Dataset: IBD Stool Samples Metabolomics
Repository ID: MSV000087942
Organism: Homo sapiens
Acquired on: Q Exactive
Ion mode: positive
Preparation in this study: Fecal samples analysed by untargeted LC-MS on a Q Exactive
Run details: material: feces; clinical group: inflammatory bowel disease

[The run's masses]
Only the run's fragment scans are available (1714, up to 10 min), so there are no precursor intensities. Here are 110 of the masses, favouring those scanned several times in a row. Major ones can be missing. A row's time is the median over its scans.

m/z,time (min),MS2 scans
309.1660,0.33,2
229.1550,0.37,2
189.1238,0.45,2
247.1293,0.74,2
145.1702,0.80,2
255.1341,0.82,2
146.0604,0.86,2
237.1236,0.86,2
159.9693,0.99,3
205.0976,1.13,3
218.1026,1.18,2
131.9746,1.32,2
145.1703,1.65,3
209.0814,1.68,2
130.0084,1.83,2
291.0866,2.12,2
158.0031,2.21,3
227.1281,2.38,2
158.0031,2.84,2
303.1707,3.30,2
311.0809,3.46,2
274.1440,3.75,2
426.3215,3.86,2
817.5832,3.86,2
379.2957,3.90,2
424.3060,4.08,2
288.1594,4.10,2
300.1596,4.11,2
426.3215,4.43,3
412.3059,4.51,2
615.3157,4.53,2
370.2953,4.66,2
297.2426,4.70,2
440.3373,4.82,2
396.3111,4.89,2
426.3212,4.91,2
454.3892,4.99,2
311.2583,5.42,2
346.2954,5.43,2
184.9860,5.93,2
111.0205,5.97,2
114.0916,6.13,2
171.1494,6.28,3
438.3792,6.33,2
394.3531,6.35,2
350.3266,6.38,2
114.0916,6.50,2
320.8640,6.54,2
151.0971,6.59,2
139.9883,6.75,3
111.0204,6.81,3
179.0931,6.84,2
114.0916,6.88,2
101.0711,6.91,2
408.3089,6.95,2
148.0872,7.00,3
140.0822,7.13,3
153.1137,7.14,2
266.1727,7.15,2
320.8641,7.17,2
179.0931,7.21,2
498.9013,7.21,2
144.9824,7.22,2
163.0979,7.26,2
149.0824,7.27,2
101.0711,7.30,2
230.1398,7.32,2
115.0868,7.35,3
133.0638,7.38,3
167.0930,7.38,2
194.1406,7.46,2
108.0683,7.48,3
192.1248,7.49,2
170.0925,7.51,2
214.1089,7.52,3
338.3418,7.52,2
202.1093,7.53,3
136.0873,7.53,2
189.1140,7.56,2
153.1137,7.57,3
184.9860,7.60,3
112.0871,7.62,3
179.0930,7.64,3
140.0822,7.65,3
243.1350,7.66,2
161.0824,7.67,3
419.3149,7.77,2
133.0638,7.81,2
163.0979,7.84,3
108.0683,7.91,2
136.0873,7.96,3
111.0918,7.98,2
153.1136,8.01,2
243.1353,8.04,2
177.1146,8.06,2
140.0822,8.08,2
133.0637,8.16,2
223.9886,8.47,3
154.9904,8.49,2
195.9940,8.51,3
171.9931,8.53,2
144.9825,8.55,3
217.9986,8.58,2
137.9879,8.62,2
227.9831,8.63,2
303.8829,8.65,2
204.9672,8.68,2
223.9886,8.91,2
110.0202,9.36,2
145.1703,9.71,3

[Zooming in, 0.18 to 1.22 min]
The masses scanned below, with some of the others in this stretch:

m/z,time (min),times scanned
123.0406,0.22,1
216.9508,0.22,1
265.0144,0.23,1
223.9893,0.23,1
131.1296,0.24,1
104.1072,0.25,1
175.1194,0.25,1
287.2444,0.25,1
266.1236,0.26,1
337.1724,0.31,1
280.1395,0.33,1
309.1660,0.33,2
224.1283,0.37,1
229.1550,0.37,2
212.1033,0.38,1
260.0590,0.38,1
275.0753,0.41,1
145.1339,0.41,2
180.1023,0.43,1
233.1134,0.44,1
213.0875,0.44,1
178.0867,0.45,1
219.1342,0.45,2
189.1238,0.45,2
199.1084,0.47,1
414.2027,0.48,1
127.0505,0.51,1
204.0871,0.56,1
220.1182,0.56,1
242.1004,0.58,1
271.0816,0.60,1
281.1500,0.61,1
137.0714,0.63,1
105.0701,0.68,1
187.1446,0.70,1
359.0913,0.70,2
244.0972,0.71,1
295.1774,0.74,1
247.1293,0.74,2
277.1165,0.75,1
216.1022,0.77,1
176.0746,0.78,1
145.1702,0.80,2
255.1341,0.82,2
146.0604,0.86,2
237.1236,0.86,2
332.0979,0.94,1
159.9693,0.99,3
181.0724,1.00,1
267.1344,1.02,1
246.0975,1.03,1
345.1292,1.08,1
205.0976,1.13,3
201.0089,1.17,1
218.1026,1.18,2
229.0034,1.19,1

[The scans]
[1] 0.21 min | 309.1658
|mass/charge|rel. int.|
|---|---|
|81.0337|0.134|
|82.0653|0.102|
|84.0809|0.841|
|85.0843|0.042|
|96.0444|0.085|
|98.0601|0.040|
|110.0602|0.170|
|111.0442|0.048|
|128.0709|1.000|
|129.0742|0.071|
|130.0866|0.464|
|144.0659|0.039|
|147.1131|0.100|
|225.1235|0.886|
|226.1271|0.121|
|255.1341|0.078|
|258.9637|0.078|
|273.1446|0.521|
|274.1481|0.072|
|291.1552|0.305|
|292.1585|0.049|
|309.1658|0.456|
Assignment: Level 2: fructosyl-lysine | C12H24N2O7 | [M+H]+ | NC(CCCCNCC(=O)C(O)C(O)C(O)CO)C(=O)O. Compound class: Organic acids and derivatives / Carboxylic acids and derivatives.
Annotated peaks:
- 309.1658 C12H25N2O7+ precursor
- 291.1552 C12H23N2O6+ loss of H2O
- 273.1446 C12H21N2O5+ loss of 2 H2O
- 255.1341 C12H19N2O4+ loss of 3 H2O
- 225.1235 C11H17N2O3+
- 147.1131 C6H15N2O2+ (*NCCCCC(N)C(=O)O)
- 144.0659 C6H10NO3+ loss of C6H15NO4
- 130.0866 C6H12NO2+ (*CCCCC(N)C(=O)O)
- 128.0709 C6H10NO2+ loss of C6H15NO5
- 111.0442 C6H7O2+
- 110.0602 C6H8NO+
- 98.0601 C5H8NO+
- 96.0444 C5H6NO+
- 84.0809 C5H10N+
- 82.0653 C5H8N+
- 81.0337 C5H5O+

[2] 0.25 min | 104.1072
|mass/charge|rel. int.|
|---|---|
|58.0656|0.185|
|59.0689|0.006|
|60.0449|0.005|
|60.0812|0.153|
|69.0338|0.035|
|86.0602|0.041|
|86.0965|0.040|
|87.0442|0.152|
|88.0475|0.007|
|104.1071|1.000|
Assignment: Choline, C[N+](C)(C)CCO; C5H14NO, [M]+. No standard was run. Estimated probability 0.96.
Annotated peaks:
- 104.1071 C5H14NO+ precursor
- 86.0965 C5H12N+ loss of H2O
- 60.0812 C3H10N+ protonated trimethylamine
- 58.0656 C3H8N+ dimethyliminium
Candidates for C5H14NO [M]+, with the chance of each:
- Choline, C[N+](C)(C)CCO: 0.96
- other: 0.04

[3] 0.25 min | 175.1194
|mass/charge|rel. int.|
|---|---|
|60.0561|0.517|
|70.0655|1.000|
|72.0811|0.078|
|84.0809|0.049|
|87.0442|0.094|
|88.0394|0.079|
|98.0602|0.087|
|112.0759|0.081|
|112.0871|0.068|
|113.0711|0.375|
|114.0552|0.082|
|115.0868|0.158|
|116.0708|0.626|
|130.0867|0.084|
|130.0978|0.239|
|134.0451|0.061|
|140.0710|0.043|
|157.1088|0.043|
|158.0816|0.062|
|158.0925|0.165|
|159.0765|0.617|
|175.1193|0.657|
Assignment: Ion formula C6H15N4O2+; adduct and structure open. Possibly formed in the source. Estimated probability 1.00.
Annotated peaks:
- 175.1193 C6H15N4O2+ precursor
- 158.0925 C6H12N3O2+ loss of NH3
- 157.1088 C6H13N4O+ loss of H2O
- 130.0978 C5H12N3O+ loss of CH3NO
- 116.0708 C5H10NO2+ loss of CH5N3
- 115.0868 C5H11N2O+ loss of CH4N2O
- 114.0552 C5H8NO2+ loss of CH7N3
- 113.0711 C5H9N2O+ loss of CH6N2O
- 112.0871 C5H10N3+ loss of CH5NO2
- 98.0602 C5H8NO+ loss of CH7N3O
- 88.0394 C3H6NO2+ loss of C3H9N3
- 87.0442 C4H7O2+ loss of C2H8N4
- 84.0809 C5H10N+ loss of CH5N3O2
- 72.0811 C4H10N+ loss of C2H5N3O2
- 70.0655 C4H8N+ loss of C2H7N3O2

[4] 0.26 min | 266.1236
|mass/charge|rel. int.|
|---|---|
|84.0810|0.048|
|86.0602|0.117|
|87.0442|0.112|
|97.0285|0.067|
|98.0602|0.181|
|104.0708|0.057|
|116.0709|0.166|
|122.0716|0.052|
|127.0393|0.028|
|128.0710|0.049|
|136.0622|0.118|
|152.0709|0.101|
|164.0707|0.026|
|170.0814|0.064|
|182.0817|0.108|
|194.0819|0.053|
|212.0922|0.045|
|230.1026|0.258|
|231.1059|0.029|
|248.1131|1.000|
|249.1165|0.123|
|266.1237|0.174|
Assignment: Level 3: related to the [M+H]+ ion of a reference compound, CC(NC(C=O)C(O)C(O)C(O)CO)C(O)O, with +C (+12.0000 Da). That gives C10H19NO7 ([M+H]+). The scaffold is a hypothesis.
Annotated peaks:
- 266.1237 C10H20NO7+ precursor
- 248.1131 C10H18NO6+ loss of H2O
- 230.1026 C10H16NO5+ loss of 2 H2O
- 212.0922 C10H14NO4+ loss of 3 H2O
- 194.0819 C10H12NO3+
- 182.0817 C9H12NO3+
- 170.0814 C8H12NO3+
- 164.0707 C9H10NO2+
- 152.0709 C8H10NO2+
- 128.0710 C6H10NO2+ loss of C4H10O5
- 127.0393 C6H7O3+
- 116.0709 C5H10NO2+ loss of C5H10O5
- 104.0708 C4H10NO2+ loss of C6H10O5
- 98.0602 C5H8NO+ loss of C5H12O6
- 97.0285 C5H5O2+
- 86.0602 C4H8NO+ loss of C6H12O6

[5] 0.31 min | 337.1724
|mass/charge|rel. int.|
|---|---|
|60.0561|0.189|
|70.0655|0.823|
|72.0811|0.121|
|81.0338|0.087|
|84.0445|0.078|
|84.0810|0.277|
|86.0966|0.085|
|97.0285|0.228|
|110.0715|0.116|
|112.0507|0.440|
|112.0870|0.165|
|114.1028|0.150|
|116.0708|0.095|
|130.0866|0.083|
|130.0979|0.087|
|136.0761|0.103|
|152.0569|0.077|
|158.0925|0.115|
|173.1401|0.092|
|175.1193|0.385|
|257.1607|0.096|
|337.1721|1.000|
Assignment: Ion formula probably C12H25N4O7+. Estimated probability 0.76. Likely class: Carboxylic acids and derivatives.
Annotated peaks:
- 337.1721 C12H25N4O7+ precursor
- 257.1607 C11H21N4O3+ loss of CH4O4
- 175.1193 C6H15N4O2+ loss of C6H10O5
- 173.1401 C7H17N4O+ loss of C5H8O6
- 158.0925 C6H12N3O2+ loss of C6H13NO5
- 136.0761 C8H10NO+
- 130.0979 C5H12N3O+
- 130.0866 C6H12NO2+
- 116.0708 C5H10NO2+
- 114.1028 C5H12N3+
- 112.0870 C5H10N3+
- 112.0507 C4H6N3O+
- 110.0715 C5H8N3+
- 97.0285 C5H5O2+
- 86.0966 C5H12N+
- 84.0810 C5H10N+
- 84.0445 C4H6NO+
- 81.0338 C5H5O+
- 72.0811 C4H10N+
- 70.0655 C4H8N+
Candidates for C12H24N4O7 [M+H]+, with the chance of each:
- NC(N)=NCCCC(NCC(=O)C(O)C(O)C(O)CO)C(=O)O: 0.07
- N2-Fructopyranosylarginine, N=C(N)NCCCC(NCC1(O)OCC(O)C(O)C1O)C(=O)O: 0.07
- NC(N)=NCCCC(N)C(=O)OCC1OC(O)C(O)C(O)C1O: 0.03
- other: 0.83

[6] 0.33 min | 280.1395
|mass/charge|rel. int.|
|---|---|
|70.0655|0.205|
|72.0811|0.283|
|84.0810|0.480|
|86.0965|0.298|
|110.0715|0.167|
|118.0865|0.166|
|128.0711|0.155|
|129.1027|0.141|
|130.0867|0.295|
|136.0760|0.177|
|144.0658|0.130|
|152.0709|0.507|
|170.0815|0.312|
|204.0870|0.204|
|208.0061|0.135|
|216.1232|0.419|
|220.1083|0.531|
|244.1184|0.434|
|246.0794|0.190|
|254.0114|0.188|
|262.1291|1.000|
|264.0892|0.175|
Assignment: C11H22NO7+; most likely C11H21NO7 as [M+H]+. No structure assigned. Estimated probability 0.95.
Annotated peaks:
- 262.1291 C11H20NO6+ loss of H2O
- 244.1184 C11H18NO5+ loss of 2 H2O
- 216.1232 C10H18NO4+ loss of CH2O2 + H2O
- 204.0870 C8H14NO5+ loss of C3H8O2
- 170.0815 C8H12NO3+
- 152.0709 C8H10NO2+
- 144.0658 C6H10NO3+ loss of C5H12O4
- 136.0760 C8H10NO+
- 130.0867 C6H12NO2+ loss of C5H10O5
- 128.0711 C6H10NO2+ loss of C5H12O5
- 118.0865 C5H12NO2+ loss of C6H10O5
- 86.0965 C5H12N+ loss of C6H10O7
- 84.0810 C5H10N+ loss of C6H12O7
- 72.0811 C4H10N+
- 70.0655 C4H8N+
Candidates for C11H21NO7 [M+H]+, with the chance of each:
- CC(C)C(NCC(=O)C(O)C(O)C(O)CO)C(=O)O: 0.20
- CC(C)C(NC(C=O)C(O)C(O)C(O)CO)C(=O)O: 0.18
- N-(1-Deoxy-1-fructosyl)valine, CC(C)C(NCC1(O)OC(CO)C(O)C1O)C(=O)O: 0.13
- N-(1-deoxy-fructopyranos-1-yl)-valine betaine, CC(C)C(NCC1(O)OCC(O)C(O)C1O)C(=O)O: 0.12
- CC(C)C(N)C(=O)OCC1(O)OC(CO)C(O)C1O: 0.04
- other: 0.33

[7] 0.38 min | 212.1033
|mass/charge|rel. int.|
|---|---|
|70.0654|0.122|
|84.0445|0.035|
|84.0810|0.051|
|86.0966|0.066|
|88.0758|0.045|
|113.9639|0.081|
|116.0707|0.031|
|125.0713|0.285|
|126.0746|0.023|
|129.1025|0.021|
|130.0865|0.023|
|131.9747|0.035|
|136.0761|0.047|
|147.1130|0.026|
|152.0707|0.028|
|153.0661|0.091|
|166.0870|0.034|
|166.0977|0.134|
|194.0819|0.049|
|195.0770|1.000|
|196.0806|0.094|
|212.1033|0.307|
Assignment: Ion formula C9H14N3O3+; adduct and structure open. Estimated probability 1.00.
Annotated peaks:
- 212.1033 C9H14N3O3+ precursor
- 195.0770 C9H11N2O3+ loss of NH3
- 166.0977 C8H12N3O+ loss of CH2O2
- 153.0661 C7H9N2O2+ loss of C2H5NO
- 136.0761 C8H10NO+ loss of CH4N2O2
- 125.0713 C6H9N2O+ loss of C3H5NO2
- 88.0758 C4H10NO+ loss of C5H4N2O2
- 86.0966 C5H12N+ loss of C4H2N2O3
- 84.0810 C5H10N+ loss of C4H4N2O3
- 70.0654 C4H8N+ loss of C5H6N2O3

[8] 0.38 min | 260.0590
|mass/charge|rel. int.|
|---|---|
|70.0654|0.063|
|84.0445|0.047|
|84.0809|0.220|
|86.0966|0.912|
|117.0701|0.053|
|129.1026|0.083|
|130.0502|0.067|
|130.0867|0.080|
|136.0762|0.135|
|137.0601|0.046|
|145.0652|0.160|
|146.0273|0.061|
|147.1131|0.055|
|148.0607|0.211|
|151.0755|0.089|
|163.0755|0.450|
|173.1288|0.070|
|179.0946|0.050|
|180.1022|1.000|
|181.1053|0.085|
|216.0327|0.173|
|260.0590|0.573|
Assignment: C10H14NO5S+; most likely C10H13NO5S as [M+H]+. No structure assigned. Estimated probability 0.91.
Annotated peaks:
- 260.0590 C10H14NO5S+ precursor
- 216.0327 C8H10NO4S+ loss of C2H4O
- 180.1022 C10H14NO2+ loss of SO3
- 163.0755 C10H11O2+ loss of H3NO3S
- 151.0755 C9H11O2+ loss of CH3NO3S
- 148.0607 C5H10NO4+ loss of C5H4OS
- 146.0273 C5H8NO2S+ loss of C5H6O3
- 137.0601 C8H9O2+ loss of C2H5NO3S
- 136.0762 C8H10NO+ loss of C2H4O4S
- 130.0867 C6H12NO2+ loss of C4H2O3S
- 130.0502 C5H8NO3+ loss of C5H6O2S
- 117.0701 C9H9+ loss of CH5NO5S
- 84.0809 C5H10N+ loss of C5H4O5S
- 84.0445 C4H6NO+ loss of C6H8O4S
- 70.0654 C4H8N+ loss of C6H6O5S

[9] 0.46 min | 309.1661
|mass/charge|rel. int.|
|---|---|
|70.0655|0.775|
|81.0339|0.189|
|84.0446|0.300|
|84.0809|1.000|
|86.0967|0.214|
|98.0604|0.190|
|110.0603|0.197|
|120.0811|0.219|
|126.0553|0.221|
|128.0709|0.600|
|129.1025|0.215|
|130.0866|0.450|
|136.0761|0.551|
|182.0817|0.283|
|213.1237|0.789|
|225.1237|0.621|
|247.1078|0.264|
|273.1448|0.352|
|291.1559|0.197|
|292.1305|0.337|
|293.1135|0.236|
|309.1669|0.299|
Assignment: C12H25N2O7+; most likely C12H24N2O7 as [M+H]+. No structure assigned. Estimated probability 0.96.
Annotated peaks:
- 309.1669 C12H25N2O7+ precursor
- 291.1559 C12H23N2O6+ loss of H2O
- 273.1448 C12H21N2O5+ loss of 2 H2O
- 225.1237 C11H17N2O3+
- 213.1237 C10H17N2O3+
- 182.0817 C9H12NO3+
- 136.0761 C8H10NO+
- 130.0866 C6H12NO2+ loss of C6H13NO5
- 129.1025 C6H13N2O+ loss of C6H12O6
- 128.0709 C6H10NO2+ loss of C6H15NO5
- 126.0553 C6H8NO2+
- 120.0811 C8H10N+
- 110.0603 C6H8NO+
- 98.0604 C5H8NO+
- 86.0967 C5H12N+
- 84.0809 C5H10N+
- 84.0446 C4H6NO+
- 81.0339 C5H5O+
- 70.0655 C4H8N+
Candidates for C12H24N2O7 [M+H]+, with the chance of each:
- fructosyl-lysine, NC(CCCCNCC(=O)C(O)C(O)C(O)CO)C(=O)O: 0.18
- NC(CCCCNC(C=O)C(O)C(O)C(O)CO)C(=O)O: 0.04
- Glucoselysine, NC(CCCCNC1C(O)OC(CO)C(O)C1O)C(=O)O: 0.04
- NCCCCC(NC(C=O)C(O)C(O)C(O)CO)C(=O)O (in silico): 0.03
- other: 0.71

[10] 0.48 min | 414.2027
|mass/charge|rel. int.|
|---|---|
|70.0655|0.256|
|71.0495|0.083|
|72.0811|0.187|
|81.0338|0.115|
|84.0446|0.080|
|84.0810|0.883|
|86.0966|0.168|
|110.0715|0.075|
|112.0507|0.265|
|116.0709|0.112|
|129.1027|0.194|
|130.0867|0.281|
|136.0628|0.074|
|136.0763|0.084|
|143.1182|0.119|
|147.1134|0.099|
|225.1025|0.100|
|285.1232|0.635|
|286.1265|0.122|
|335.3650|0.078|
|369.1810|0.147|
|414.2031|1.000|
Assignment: Formula candidates: C22H28N3O5+, score 0.80. The first would be C22H27N3O5 as [M+H]+. Assuming C22H28N3O5+: assigned ions: 369.1810 C21H25N2O4+, 285.1232 C16H17N2O3+, 225.1025 C14H13N2O+, 147.1134 C6H15N2O2+, 143.1182 C7H15N2O+, 136.0763 C8H10NO+, 130.0867 C6H12NO2+, 129.1027 C6H13N2O+, 116.0709 C5H10NO2+, 112.0507 C4H6N3O+, 110.0715 C5H8N3+, 86.0966 C5H12N+, 84.0810 C5H10N+, 84.0446 C4H6NO+, 81.0338 C5H5O+, 72.0811 C4H10N+, 71.0495 C4H7O+, 70.0655 C4H8N+. Neutral losses: CH3NO to 369.1810.

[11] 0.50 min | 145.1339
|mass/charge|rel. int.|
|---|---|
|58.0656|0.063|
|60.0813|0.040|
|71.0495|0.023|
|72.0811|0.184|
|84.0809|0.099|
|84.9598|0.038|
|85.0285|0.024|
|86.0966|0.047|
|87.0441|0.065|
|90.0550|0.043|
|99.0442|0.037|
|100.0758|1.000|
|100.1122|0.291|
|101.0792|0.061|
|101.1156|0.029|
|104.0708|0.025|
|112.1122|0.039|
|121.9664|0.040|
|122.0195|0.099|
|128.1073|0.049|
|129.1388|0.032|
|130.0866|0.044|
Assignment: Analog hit: a known compound | CCCCCC(C)NN | [M+H]+ | delta +13.9793 | +O -H2. Formula C7H16N2O, [M+H]+. The link is tentative.
Annotated peaks:
- 128.1073 C7H14NO+ loss of NH3
- 100.1122 C6H14N+ loss of CH3NO
- 100.0758 C5H10NO+ loss of C2H7N
- 86.0966 C5H12N+ loss of C2H5NO
- 72.0811 C4H10N+ loss of C3H7NO
- 58.0656 C3H8N+ loss of C4H9NO

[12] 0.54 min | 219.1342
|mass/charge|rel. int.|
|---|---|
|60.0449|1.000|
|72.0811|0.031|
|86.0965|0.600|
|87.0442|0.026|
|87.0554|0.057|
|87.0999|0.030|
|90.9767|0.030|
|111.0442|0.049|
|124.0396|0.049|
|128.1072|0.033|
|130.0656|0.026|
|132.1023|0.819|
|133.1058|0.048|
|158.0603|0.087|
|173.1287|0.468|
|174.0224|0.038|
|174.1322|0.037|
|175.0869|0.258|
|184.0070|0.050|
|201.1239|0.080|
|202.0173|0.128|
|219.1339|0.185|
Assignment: [M+H]+, C9H18N2O4, CC(C)CC(NC(=O)C(N)CO)C(=O)O, Serylleucine [level 2] Alternative with the same formula: Ser-Ile (CCC(C)C(NC(=O)C(N)CO)C(=O)O).
Annotated peaks:
- 219.1339 C9H19N2O4+ precursor
- 201.1239 C9H17N2O3+ loss of H2O
- 173.1287 C8H17N2O2+ loss of CH2O2
- 132.1023 C6H14NO2+ loss of C3H5NO2
- 128.1072 C7H14NO+ loss of C2H5NO3
- 87.0554 C3H7N2O+ loss of C6H12O3
- 86.0965 C5H12N+ loss of C4H7NO4
- 72.0811 C4H10N+ loss of C5H9NO4
- 60.0449 C2H6NO+ loss of C7H13NO3

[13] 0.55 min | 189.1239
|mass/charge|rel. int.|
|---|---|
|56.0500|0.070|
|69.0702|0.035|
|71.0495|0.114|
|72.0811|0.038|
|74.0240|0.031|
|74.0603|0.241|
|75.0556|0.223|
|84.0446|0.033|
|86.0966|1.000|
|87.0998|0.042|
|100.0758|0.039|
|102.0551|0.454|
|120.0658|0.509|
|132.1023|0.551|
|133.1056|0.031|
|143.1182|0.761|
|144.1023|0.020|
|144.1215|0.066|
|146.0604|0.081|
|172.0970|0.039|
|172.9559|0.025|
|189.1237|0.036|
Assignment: C8H17N2O3+; most likely C8H16N2O3 as [M+H]+. No structure assigned. Estimated probability 0.95. Likely class: Carboxylic acids and derivatives.
Annotated peaks:
- 189.1237 C8H17N2O3+ precursor
- 143.1182 C7H15N2O+ loss of CH2O2
- 132.1023 C6H14NO2+ loss of C2H3NO
- 120.0658 C4H10NO3+ loss of C4H7N
- 102.0551 C4H8NO2+ loss of C4H9NO
- 86.0966 C5H12N+ loss of C3H5NO3
- 75.0556 C2H7N2O+ loss of C6H10O2
- 74.0603 C3H8NO+ loss of C5H9NO2
- 71.0495 C4H7O+ loss of C4H10N2O2
- 56.0500 C3H6N+ loss of C5H11NO3
Candidates for C8H16N2O3 [M+H]+, with the chance of each:
- Gly-Ile, CCC(C)C(NC(=O)CN)C(=O)O: 0.14
- Gly-Leu, CC(C)CC(NC(=O)CN)C(=O)O: 0.07
- other: 0.79

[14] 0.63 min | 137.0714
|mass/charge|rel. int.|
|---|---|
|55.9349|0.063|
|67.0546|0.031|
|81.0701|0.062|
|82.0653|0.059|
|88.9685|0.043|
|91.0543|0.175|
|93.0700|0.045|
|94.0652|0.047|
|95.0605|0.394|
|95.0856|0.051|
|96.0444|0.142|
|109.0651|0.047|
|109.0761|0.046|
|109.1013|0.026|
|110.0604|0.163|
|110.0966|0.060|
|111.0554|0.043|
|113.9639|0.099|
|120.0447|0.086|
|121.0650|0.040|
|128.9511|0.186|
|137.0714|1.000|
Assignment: Ion formula C7H9N2O+; adduct and structure open. Estimated probability 0.91.
Annotated peaks:
- 137.0714 C7H9N2O+ precursor
- 120.0447 C7H6NO+ loss of NH3
- 111.0554 C5H7N2O+ loss of C2H2
- 110.0604 C6H8NO+ loss of HCN
- 109.0761 C6H9N2+ loss of CO
- 96.0444 C5H6NO+ loss of C2H3N
- 95.0605 C5H7N2+ loss of C2H2O
- 94.0652 C6H8N+ loss of HNCO
- 82.0653 C5H8N+ loss of C2HNO
- 81.0701 C6H9+ loss of CN2O
- 67.0546 C5H7+ loss of C2H2N2O

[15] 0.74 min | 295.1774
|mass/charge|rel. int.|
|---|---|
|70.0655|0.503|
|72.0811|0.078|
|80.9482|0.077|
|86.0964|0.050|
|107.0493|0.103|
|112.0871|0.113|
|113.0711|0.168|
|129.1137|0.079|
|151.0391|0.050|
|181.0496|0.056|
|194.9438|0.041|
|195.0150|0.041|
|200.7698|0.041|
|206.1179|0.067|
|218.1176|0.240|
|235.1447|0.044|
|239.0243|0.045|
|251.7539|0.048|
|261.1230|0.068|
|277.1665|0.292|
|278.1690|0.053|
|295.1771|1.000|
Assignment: C14H23N4O3+; most likely C14H22N4O3 as [M+H]+. No structure assigned. This scan alone may not settle the call. Estimated probability 0.75.
Annotated peaks:
- 295.1771 C14H23N4O3+ precursor
- 277.1665 C14H21N4O2+ loss of H2O
- 235.1447 C13H19N2O2+ loss of CH4N2O
- 218.1176 C13H16NO2+ loss of CH7N3O
- 206.1179 C12H16NO2+ loss of C2H7N3O
- 151.0391 C8H7O3+ loss of C6H16N4
- 129.1137 C5H13N4+ loss of C9H10O3
- 113.0711 C5H9N2O+ loss of C9H14N2O2
- 112.0871 C5H10N3+ loss of C9H13NO3
- 107.0493 C7H7O+ loss of C7H16N4O2
- 86.0964 C5H12N+
- 72.0811 C4H10N+
- 70.0655 C4H8N+
Candidates for C14H22N4O3 [M+H]+, with the chance of each:
- N=C(N)NCCCCNC(=O)CCc1cc(O)cc(O)c1 (in silico): 0.13
- other: 0.87

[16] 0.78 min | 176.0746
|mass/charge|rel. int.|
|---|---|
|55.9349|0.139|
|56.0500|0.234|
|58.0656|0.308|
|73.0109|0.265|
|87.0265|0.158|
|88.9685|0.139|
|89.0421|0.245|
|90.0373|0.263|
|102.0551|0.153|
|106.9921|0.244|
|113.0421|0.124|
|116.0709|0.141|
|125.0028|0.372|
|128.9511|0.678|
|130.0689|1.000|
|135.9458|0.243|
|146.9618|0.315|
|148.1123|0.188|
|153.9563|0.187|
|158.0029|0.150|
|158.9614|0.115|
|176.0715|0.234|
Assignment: C7H14NO2S+; most likely C7H13NO2S as [M+H]+. No structure assigned. Estimated probability 0.71. Likely class: Carboxylic acids and derivatives. This scan alone may not settle the call.
Annotated peaks:
- 130.0689 C6H12NS+ loss of CH2O2
- 116.0709 C5H10NO2+ loss of C2H4S
- 113.0421 C6H9S+ loss of CH5NO2
- 102.0551 C4H8NO2+ loss of C3H6S
- 90.0373 C3H8NS+ loss of C4H6O2
- 89.0421 C4H9S+ loss of C3H5NO2
- 88.9685 C2HO2S+ loss of C5H13N
- 87.0265 C4H7S+ loss of C3H7NO2
- 73.0109 C3H5S+ loss of C4H9NO2
- 58.0656 C3H8N+ loss of C4H6O2S
- 56.0500 C3H6N+ loss of C4H8O2S
Candidates for C7H13NO2S [M+H]+, with the chance of each:
- 2,2-dimethyl-1,3-thiazinane-4-carboxylic acid, CC1(C)NC(C(=O)O)CCS1: 0.42
- 2-ethyl-1,3-thiazinane-4-carboxylic acid, CCC1NC(C(=O)O)CCS1: 0.10
- other: 0.48

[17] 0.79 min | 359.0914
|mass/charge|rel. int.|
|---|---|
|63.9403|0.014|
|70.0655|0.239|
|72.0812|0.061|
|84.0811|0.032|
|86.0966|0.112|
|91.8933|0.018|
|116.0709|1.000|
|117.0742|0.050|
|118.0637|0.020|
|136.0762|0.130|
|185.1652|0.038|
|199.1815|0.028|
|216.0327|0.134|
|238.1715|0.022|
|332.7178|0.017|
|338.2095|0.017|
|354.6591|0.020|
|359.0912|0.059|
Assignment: C14H19N2O7S+; most likely C14H18N2O7S as [M+H]+. No structure assigned. Estimated probability 0.99. Likely class: Carboxylic acids and derivatives.
Annotated peaks:
- 359.0912 C14H19N2O7S+ precursor
- 216.0327 C8H10NO4S+ loss of C6H9NO3
- 136.0762 C8H10NO+
- 116.0709 C5H10NO2+
- 86.0966 C5H12N+
- 72.0812 C4H10N+
- 70.0655 C4H8N+
Candidates for C14H18N2O7S [M+H]+, with the chance of each:
- NC(Cc1ccc(OS(=O)(=O)O)cc1)C(=O)N1CCCC1C(=O)O (in silico): 0.21
- other: 0.79

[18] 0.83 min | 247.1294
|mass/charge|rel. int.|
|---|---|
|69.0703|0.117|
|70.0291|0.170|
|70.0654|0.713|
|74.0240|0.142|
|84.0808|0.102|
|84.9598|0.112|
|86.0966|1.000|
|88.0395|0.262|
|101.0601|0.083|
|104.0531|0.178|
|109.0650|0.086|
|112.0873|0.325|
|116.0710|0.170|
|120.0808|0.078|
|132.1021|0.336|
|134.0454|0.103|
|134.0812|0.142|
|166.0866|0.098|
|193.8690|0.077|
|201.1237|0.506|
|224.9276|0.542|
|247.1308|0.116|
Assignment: C10H19N2O5+; most likely C10H18N2O5 as [M+H]+. No structure assigned. Estimated probability 0.99.
Annotated peaks:
- 247.1308 C10H19N2O5+ precursor
- 201.1237 C9H17N2O3+ loss of CH2O2
- 166.0866 C9H12NO2+
- 134.0812 C5H12NO3+ loss of C5H7NO2
- 134.0454 C4H8NO4+ loss of C6H11NO
- 132.1021 C6H14NO2+ loss of C4H5NO3
- 120.0808 C8H10N+
- 116.0710 C5H10NO2+ loss of C5H9NO3
- 109.0650 C7H9O+ loss of C3H10N2O4
- 101.0601 C5H9O2+ loss of C5H10N2O3
- 88.0395 C3H6NO2+ loss of C7H13NO3
- 86.0966 C5H12N+ loss of C5H7NO5
- 84.0808 C5H10N+ loss of C5H9NO5
- 74.0240 C2H4NO2+ loss of C8H15NO3
- 70.0654 C4H8N+ loss of C6H11NO5
- 70.0291 C3H4NO+ loss of C7H15NO4
- 69.0703 C5H9+ loss of C5H10N2O5
Candidates for C10H18N2O5 [M+H]+, with the chance of each:
- Asp-Ile, CCC(C)C(NC(=O)C(N)CC(=O)O)C(=O)O: 0.14
- aspartylleucine, CC(C)CC(NC(=O)C(N)CC(=O)O)C(=O)O: 0.05
- beta-Asp-Ile, CCC(C)C(NC(=O)CC(N)C(=O)O)C(=O)O: 0.05
- Leu-Asp, CC(C)CC(N)C(=O)NC(CC(=O)O)C(=O)O: 0.04
- Ile-Asp, CCC(C)C(N)C(=O)NC(CC(=O)O)C(=O)O: 0.04
- other: 0.68

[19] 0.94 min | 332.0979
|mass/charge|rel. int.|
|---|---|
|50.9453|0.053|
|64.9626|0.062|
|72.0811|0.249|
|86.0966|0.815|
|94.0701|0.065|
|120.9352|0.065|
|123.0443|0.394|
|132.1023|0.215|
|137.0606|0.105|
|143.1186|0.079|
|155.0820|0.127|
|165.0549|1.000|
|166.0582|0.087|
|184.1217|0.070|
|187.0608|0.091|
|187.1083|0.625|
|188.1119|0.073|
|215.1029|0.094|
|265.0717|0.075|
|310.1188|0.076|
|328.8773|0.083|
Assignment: Fragments with one fitting formula: 155.0820 C7H11N2O2+, 132.1023 C6H14NO2+, 123.0443 C7H7O2+, 86.0966 C5H12N+, 72.0811 C4H10N+.

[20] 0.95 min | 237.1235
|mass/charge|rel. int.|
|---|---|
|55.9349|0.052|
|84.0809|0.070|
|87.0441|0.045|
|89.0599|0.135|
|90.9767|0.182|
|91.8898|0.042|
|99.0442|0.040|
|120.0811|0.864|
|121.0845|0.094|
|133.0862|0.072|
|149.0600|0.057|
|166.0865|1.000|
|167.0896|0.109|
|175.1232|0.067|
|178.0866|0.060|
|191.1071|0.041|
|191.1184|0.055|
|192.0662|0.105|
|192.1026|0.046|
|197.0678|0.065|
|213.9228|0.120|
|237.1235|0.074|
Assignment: Ion formula C12H17N2O3+; adduct and structure open. Estimated probability 1.00. Likely class: Carboxylic acids and derivatives.
Annotated peaks:
- 237.1235 C12H17N2O3+ precursor
- 192.1026 C11H14NO2+ loss of CH3NO
- 192.0662 C10H10NO3+ loss of C2H7N
- 191.1184 C11H15N2O+ loss of CH2O2
- 178.0866 C10H12NO2+ loss of C2H5NO
- 175.1232 C11H15N2+ loss of CH2O3
- 166.0865 C9H12NO2+ loss of C3H5NO
- 149.0600 C9H9O2+ loss of C3H8N2O
- 120.0811 C8H10N+ loss of C4H7NO3
- 87.0441 C4H7O2+ loss of C8H10N2O
- 84.0809 C5H10N+ loss of C7H7NO3
Candidates for C12H16N2O3 [M+H]+, with the chance of each:
- Ala-phe, CC(N)C(=O)NC(Cc1ccccc1)C(=O)O: 0.29
- 2-(ethylcarbamoylamino)-3-phenylpropanoic acid, CCNC(=O)NC(Cc1ccccc1)C(=O)O: 0.08
- beta-Ala-Phe, NCCC(=O)NC(Cc1ccccc1)C(=O)O: 0.03
- other: 0.60

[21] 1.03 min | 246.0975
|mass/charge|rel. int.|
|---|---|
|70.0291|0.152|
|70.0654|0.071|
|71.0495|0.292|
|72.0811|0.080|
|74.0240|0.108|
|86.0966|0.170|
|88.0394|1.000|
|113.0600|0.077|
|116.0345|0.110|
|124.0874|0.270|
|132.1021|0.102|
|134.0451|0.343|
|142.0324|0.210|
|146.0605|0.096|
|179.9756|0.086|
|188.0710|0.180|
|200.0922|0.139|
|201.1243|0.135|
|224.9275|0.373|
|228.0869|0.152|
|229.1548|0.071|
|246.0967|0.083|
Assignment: C10H16NO6+; most likely C10H15NO6 as [M+H]+. No structure assigned. Estimated probability 0.86. Likely class: Carboxylic acids and derivatives.
Annotated peaks:
- 246.0967 C10H16NO6+ precursor
- 228.0869 C10H14NO5+ loss of H2O
- 200.0922 C9H14NO4+ loss of CH2O2
- 146.0605 C9H8NO+
- 134.0451 C4H8NO4+ loss of C6H8O2
- 132.1021 C6H14NO2+ loss of C4H2O4
- 116.0345 C4H6NO3+ loss of C6H10O3
- 113.0600 C6H9O2+ loss of C4H7NO4
- 88.0394 C3H6NO2+ loss of C7H10O4
- 86.0966 C5H12N+ loss of C5H4O6
- 74.0240 C2H4NO2+ loss of C8H12O4
- 72.0811 C4H10N+ loss of C6H6O6
- 71.0495 C4H7O+ loss of C6H9NO5
- 70.0654 C4H8N+ loss of C6H8O6
- 70.0291 C3H4NO+ loss of C7H12O5

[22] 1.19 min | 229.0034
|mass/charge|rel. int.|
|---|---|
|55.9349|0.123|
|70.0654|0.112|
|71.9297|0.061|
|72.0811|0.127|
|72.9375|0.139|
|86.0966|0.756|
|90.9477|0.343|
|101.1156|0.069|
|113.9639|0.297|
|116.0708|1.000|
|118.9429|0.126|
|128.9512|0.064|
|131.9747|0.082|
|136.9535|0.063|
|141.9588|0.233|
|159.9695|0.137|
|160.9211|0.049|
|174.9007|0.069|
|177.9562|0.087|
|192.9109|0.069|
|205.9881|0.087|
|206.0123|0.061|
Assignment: Unassigned.

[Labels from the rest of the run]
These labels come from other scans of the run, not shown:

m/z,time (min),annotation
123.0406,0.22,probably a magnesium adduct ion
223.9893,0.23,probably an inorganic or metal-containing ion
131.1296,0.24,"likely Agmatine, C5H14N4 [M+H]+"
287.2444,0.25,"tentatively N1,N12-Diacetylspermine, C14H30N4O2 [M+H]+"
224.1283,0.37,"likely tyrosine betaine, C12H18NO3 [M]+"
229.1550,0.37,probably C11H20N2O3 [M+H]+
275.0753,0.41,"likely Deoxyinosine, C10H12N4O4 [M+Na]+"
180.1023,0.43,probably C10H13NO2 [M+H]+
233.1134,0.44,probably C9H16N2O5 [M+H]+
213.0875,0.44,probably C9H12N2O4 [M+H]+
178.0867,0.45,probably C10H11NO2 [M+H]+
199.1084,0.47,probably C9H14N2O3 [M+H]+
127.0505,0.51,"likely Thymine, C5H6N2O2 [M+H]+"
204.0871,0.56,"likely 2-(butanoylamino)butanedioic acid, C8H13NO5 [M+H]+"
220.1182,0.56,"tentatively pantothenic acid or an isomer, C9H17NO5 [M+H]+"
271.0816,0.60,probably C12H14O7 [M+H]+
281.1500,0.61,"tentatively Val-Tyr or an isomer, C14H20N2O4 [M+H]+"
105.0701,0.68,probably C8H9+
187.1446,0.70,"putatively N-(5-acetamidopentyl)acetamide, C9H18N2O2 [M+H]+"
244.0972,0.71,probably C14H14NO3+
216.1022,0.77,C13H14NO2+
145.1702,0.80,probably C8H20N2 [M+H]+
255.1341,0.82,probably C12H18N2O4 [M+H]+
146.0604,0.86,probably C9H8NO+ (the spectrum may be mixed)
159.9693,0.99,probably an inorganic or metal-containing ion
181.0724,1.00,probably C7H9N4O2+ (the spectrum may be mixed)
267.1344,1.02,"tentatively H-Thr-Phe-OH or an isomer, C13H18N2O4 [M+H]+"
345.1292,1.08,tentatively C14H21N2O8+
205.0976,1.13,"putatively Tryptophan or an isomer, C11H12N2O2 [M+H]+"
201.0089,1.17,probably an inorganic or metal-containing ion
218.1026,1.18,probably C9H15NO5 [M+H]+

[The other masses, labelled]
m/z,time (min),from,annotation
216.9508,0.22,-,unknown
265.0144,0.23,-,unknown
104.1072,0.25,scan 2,"Choline, C5H14NO [M]+"
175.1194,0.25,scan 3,C6H15N4O2+
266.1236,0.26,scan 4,probably C10H19NO7 [M+H]+
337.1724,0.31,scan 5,tentatively C12H25N4O7+
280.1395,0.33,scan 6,probably C11H21NO7 [M+H]+
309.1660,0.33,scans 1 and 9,"putatively fructosyl-lysine, C12H24N2O7 [M+H]+"
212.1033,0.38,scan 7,C9H14N3O3+
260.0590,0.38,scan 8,probably C10H13NO5S [M+H]+
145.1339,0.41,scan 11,probably C7H16N2O [M+H]+
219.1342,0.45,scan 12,"putatively Serylleucine or an isomer, C9H18N2O4 [M+H]+"
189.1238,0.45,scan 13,probably C8H16N2O3 [M+H]+
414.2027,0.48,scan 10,unknown
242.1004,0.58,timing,probably [M+Na]+ of the molecule that gives 220.1182 (tentatively pantothenic acid or an isomer)
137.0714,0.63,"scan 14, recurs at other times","C7H9N2O+ (perhaps background, or a peak's tail)"
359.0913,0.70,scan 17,probably C14H18N2O7S [M+H]+
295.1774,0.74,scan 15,probably C14H22N4O3 [M+H]+
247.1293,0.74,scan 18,probably C10H18N2O5 [M+H]+
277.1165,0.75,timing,probably [M+Na]+ of the molecule that gives 255.1341 (C12H18N2O4)
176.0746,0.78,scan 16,probably C7H13NO2S [M+H]+
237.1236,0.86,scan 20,C12H17N2O3+
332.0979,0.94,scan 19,unknown
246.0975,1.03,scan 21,probably C10H15NO6 [M+H]+
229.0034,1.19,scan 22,unknown

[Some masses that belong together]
- At 0.56 min, 2 masses probably come from one molecule, tentatively pantothenic acid or an isomer (C9H17NO5): 220.1182 [M+H]+ and 242.1004 [M+Na]+.
- At 0.82 min, 2 masses probably come from one molecule, C12H18N2O4: 255.1341 [M+H]+ and 277.1165 [M+Na]+.